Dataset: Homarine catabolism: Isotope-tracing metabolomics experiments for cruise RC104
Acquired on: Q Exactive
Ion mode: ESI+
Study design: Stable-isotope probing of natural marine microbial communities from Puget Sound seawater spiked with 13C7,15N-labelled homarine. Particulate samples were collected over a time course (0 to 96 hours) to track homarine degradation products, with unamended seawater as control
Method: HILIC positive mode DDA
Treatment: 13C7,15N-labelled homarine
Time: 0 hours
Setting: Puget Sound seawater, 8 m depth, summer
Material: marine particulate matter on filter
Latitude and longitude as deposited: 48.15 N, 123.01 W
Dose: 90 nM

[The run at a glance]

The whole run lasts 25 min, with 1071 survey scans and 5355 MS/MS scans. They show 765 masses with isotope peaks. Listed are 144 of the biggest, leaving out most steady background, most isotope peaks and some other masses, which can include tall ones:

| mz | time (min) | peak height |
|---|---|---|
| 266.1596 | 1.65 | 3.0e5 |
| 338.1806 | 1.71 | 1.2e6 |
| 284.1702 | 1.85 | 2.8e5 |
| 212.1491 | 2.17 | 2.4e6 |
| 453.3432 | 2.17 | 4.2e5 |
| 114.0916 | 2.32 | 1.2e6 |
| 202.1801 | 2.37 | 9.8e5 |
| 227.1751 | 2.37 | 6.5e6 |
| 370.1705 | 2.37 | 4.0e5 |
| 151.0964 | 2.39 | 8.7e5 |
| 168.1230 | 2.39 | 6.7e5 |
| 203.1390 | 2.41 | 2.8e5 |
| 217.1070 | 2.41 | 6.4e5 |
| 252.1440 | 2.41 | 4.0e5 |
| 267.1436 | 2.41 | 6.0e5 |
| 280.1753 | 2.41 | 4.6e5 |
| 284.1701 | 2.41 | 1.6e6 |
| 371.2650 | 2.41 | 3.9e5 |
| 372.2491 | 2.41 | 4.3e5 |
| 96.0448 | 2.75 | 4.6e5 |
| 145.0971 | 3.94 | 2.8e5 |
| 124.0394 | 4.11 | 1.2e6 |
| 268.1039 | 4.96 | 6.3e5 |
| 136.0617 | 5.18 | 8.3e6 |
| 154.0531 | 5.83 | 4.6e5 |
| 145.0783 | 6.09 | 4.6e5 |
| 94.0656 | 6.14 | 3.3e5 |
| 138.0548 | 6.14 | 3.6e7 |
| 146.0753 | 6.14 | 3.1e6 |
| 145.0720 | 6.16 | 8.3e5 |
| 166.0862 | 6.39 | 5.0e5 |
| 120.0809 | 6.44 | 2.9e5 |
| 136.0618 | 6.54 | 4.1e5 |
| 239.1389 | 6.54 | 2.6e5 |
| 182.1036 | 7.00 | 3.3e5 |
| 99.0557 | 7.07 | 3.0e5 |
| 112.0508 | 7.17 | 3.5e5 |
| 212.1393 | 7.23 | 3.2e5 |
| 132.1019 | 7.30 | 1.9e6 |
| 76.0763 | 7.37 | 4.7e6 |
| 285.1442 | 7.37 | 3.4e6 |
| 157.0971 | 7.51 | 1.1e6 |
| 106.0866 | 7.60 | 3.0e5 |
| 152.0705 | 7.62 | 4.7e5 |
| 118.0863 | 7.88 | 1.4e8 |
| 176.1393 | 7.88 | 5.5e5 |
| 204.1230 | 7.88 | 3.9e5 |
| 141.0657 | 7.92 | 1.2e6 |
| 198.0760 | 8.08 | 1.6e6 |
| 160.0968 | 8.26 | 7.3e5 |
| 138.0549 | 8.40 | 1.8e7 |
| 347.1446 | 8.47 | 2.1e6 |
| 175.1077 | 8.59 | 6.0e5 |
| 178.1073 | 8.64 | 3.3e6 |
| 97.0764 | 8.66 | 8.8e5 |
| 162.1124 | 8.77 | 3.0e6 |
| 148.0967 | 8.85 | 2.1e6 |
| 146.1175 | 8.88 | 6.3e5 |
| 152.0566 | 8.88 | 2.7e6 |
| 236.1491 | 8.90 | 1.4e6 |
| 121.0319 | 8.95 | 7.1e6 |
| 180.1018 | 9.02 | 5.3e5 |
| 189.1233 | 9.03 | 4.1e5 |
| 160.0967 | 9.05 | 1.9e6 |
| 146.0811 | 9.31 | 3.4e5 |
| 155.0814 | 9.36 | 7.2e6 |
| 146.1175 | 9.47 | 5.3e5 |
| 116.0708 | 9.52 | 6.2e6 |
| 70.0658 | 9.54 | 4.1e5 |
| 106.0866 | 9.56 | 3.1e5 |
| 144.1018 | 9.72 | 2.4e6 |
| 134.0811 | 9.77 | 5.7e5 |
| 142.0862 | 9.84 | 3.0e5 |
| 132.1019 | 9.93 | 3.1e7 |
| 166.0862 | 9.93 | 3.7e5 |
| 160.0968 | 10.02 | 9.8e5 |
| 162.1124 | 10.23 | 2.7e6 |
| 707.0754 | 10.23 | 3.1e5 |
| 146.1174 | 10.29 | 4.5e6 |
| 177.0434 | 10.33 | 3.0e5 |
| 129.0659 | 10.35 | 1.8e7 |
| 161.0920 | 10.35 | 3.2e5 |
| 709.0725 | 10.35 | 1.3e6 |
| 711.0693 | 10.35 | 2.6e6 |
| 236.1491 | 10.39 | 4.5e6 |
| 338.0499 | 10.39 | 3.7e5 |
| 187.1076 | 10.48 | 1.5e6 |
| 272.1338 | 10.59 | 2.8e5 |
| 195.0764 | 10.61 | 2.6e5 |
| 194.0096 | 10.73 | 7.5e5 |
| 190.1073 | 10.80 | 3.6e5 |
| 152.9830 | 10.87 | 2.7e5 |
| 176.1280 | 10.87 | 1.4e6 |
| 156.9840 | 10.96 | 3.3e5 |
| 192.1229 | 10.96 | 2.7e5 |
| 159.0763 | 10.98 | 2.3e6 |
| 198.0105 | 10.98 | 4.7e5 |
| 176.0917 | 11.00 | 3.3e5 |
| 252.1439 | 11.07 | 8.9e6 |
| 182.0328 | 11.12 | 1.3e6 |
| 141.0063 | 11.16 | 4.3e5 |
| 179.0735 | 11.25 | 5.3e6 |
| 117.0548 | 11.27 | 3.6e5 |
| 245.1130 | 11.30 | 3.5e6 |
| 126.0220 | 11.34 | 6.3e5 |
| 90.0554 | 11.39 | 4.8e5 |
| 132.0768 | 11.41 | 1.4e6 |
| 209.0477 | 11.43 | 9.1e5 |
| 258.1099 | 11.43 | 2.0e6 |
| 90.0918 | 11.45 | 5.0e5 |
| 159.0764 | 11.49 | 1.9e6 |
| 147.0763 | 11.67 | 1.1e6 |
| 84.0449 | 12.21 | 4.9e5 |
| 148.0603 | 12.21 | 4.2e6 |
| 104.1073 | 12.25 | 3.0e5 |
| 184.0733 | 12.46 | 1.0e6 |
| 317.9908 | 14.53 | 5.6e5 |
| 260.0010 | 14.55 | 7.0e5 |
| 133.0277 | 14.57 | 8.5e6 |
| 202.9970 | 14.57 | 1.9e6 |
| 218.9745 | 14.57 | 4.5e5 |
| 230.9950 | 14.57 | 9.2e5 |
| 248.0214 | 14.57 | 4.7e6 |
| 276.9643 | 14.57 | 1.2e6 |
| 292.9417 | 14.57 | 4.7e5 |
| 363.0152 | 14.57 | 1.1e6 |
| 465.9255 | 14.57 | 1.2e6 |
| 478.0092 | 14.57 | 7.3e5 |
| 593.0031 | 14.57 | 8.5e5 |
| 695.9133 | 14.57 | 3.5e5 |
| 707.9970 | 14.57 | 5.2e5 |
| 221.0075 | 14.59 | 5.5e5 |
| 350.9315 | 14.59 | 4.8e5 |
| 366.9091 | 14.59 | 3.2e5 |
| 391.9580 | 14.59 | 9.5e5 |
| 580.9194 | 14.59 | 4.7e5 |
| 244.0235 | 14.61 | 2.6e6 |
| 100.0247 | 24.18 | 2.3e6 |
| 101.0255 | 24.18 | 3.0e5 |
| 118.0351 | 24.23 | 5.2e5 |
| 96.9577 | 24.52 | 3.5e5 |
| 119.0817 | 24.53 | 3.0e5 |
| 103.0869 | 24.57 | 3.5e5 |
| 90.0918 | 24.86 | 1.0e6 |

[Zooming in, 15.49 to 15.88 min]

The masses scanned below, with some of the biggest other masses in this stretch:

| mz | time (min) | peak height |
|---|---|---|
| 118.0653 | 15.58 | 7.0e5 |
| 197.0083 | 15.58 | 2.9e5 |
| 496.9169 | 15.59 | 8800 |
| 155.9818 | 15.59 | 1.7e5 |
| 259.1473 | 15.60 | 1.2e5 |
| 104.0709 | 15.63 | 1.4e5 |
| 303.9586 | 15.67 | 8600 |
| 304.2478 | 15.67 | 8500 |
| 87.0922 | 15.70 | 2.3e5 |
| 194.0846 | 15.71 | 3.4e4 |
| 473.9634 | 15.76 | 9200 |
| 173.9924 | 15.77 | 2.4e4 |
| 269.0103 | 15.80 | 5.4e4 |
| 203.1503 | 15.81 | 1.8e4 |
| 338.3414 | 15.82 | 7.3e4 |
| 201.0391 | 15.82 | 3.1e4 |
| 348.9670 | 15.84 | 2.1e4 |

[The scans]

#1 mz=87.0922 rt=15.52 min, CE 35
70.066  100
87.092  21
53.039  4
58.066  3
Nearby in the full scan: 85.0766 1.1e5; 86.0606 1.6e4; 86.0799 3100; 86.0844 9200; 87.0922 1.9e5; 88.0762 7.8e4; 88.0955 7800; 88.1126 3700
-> Ion C4H11N2+, likely [M+H]+ of C4H10N2; structure open.
Peak assignments: 87.092 precursor; 70.066 C4H8N+

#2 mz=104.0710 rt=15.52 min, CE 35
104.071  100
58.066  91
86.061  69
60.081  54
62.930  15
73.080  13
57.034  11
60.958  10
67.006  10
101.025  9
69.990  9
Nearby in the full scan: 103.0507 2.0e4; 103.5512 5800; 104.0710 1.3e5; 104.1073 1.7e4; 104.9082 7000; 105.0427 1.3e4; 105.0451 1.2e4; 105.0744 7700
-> [M+H]+ of C4H9NO2, probably 3-aminoisobutanoic acid, CC(CN)C(=O)O. Class: Carboxylic acids and derivatives.
Peak assignments: 104.071 precursor; 86.061 C4H8NO+; 60.081 C3H10N+; 58.066 C3H8N+; 57.034 C3H5O+
Candidates for C4H9NO2 [M+H]+, with the chance of each: 3-aminoisobutanoic acid, CC(CN)C(=O)O (0.70); other (0.30)

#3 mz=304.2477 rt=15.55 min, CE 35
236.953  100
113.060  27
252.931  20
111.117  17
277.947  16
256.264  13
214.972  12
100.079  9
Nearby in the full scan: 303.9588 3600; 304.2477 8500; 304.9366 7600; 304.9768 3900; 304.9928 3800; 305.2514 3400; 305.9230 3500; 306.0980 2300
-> Fragments with one fitting formula: 111.117 C8H15+.

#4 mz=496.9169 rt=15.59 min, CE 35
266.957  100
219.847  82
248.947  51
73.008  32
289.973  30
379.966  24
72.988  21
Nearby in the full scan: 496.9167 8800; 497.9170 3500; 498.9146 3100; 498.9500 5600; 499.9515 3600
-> Likely inorganic or metal-containing ion.

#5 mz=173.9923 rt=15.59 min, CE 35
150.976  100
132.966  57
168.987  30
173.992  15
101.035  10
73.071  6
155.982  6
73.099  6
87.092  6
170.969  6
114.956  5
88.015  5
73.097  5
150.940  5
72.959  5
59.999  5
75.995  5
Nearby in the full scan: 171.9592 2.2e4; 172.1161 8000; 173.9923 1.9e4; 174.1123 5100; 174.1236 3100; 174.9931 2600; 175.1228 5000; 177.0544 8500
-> Likely inorganic or metal-containing ion.

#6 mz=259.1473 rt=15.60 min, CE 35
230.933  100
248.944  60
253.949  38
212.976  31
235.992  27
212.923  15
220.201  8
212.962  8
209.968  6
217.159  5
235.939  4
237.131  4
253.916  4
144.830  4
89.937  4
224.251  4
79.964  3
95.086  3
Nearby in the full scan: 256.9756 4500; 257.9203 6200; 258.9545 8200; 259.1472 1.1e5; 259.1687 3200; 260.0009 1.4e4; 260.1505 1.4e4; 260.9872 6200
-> Likely inorganic or metal-containing ion.

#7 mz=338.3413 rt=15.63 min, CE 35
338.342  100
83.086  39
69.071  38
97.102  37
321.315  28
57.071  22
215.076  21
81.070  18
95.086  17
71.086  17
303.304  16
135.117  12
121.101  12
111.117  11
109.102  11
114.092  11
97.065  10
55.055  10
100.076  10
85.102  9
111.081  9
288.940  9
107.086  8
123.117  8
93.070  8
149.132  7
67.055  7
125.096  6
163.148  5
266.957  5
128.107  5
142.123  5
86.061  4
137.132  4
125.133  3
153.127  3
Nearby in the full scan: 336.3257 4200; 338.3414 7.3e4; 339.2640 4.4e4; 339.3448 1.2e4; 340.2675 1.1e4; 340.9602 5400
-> Ion C22H44NO+, likely [M+H]+ of C22H43NO; structure open. Class: Fatty Acyls.
Peak assignments: 338.342 precursor; 163.148 C12H19+; 153.127 C10H17O+; 149.132 C11H17+; 142.123 C8H16NO+; 137.132 C10H17+; 135.117 C10H15+; 128.107 C7H14NO+; 125.133 C9H17+; 125.096 C8H13O+; 123.117 C9H15+; 121.101 C9H13+; 114.092 C6H12NO+; 111.117 C8H15+; 111.081 C7H11O+; 109.102 C8H13+; 107.086 C8H11+; 100.076 C5H10NO+; 97.102 C7H13+; 97.065 C6H9O+; 95.086 C7H11+; 93.070 C7H9+; 86.061 C4H8NO+; 85.102 C6H13+; 83.086 C6H11+; 81.070 C6H9+; 71.086 C5H11+; 69.071 C5H9+; 67.055 C5H7+; 57.071 C4H9+; 55.055 C4H7+

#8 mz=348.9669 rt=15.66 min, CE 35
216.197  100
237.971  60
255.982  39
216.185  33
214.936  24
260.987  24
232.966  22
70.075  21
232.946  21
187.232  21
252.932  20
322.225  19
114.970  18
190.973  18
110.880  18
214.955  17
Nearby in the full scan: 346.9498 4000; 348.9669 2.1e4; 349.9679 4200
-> Likely inorganic or metal-containing ion.

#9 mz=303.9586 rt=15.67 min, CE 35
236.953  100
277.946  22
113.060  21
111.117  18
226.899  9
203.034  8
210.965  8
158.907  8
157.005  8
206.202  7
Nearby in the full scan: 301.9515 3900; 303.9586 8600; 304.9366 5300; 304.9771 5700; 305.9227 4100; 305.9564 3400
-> Likely inorganic or metal-containing ion.

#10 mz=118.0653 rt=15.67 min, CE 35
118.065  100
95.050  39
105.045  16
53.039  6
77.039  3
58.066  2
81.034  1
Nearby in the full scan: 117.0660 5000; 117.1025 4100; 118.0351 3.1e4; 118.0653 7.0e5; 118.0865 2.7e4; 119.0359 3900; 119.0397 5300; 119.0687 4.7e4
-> Ion formula probably C8H8N+.

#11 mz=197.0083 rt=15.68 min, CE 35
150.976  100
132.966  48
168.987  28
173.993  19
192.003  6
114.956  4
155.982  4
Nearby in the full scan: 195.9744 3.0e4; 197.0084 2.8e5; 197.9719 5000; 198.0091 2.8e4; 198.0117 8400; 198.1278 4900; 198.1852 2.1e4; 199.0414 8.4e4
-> Likely inorganic or metal-containing ion.

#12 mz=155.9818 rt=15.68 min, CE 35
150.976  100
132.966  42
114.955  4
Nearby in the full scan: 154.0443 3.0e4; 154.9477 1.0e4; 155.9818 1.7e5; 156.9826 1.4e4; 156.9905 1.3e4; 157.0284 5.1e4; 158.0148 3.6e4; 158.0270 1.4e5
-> Likely inorganic or metal-containing ion.

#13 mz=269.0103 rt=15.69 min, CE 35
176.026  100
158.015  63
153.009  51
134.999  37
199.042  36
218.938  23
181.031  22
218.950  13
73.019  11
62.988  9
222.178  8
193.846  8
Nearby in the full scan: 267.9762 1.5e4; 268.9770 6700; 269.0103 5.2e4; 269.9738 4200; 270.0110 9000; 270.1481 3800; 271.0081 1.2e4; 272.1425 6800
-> Likely metal adduct ion.

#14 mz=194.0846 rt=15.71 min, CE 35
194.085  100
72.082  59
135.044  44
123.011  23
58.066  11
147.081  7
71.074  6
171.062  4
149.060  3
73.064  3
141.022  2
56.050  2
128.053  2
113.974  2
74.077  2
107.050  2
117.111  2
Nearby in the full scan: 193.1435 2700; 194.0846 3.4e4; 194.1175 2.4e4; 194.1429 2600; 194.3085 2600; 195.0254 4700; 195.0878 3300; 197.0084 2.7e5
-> Ion formula probably C7H16NO3S+.
Peak assignments: 194.085 precursor; 123.011 C3H7O3S+; 73.064 C4H9O+; 72.082 C4H10N+; 58.066 C3H8N+

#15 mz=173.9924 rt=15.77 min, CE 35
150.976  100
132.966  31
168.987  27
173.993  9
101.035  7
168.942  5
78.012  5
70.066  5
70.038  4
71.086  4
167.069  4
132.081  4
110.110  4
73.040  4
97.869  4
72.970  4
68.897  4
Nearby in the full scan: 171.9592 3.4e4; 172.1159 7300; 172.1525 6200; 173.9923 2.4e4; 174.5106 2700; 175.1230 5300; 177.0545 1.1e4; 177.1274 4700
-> Likely inorganic or metal-containing ion.

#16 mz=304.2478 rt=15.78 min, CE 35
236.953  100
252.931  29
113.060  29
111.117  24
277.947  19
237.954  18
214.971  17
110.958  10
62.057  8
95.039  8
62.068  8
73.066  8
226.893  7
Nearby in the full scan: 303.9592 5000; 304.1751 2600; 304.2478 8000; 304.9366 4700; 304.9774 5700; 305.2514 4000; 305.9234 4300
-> Fragments with one fitting formula: 111.117 C8H15+.

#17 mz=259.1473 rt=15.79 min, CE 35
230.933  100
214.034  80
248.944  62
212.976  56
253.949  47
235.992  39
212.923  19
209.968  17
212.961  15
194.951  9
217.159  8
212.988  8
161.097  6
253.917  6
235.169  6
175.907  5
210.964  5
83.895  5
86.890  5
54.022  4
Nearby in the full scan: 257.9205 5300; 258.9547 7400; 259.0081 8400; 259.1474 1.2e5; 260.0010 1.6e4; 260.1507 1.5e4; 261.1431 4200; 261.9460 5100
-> Likely inorganic or metal-containing ion.

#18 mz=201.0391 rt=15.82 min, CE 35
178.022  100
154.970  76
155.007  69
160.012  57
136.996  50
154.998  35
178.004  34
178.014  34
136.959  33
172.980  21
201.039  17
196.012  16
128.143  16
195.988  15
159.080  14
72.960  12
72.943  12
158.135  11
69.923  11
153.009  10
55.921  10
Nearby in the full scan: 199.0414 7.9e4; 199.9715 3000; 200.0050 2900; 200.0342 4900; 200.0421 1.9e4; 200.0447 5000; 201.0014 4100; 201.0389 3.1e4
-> Neutral losses: C2H6O to 154.998.

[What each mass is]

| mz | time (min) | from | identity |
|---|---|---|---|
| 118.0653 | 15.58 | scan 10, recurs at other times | tentatively C8H8N+ (perhaps background, or a peak's tail) |
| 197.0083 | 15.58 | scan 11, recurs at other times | probably an inorganic or metal-containing ion (perhaps background, or a peak's tail) |
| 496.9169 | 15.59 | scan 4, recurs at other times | probably an inorganic or metal-containing ion (perhaps background, or a peak's tail) |
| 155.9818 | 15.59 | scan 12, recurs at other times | probably an inorganic or metal-containing ion (perhaps background, or a peak's tail) |
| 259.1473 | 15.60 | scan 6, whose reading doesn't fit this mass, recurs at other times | unlabelled (perhaps background, or a peak's tail) |
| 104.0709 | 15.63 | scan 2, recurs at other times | likely 3-aminoisobutanoic acid, C4H9NO2 [M+H]+ (perhaps background, or a peak's tail) |
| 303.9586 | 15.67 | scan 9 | probably an inorganic or metal-containing ion |
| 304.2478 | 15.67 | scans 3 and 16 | unlabelled |
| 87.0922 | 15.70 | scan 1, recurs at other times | probably C4H10N2 [M+H]+ (perhaps background, or a peak's tail) |
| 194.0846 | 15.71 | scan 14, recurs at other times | tentatively C7H16NO3S+ (perhaps background, or a peak's tail) |
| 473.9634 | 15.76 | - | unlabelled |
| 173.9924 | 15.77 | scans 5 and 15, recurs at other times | probably an inorganic or metal-containing ion (perhaps background, or a peak's tail) |
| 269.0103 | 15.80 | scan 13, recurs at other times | probably a metal adduct ion (perhaps background, or a peak's tail) |
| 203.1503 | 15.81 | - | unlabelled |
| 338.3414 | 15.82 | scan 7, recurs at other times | probably C22H43NO [M+H]+ (perhaps background, or a peak's tail) |
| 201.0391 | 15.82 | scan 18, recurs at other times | unlabelled (perhaps background, or a peak's tail) |
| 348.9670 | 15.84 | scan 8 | probably an inorganic or metal-containing ion |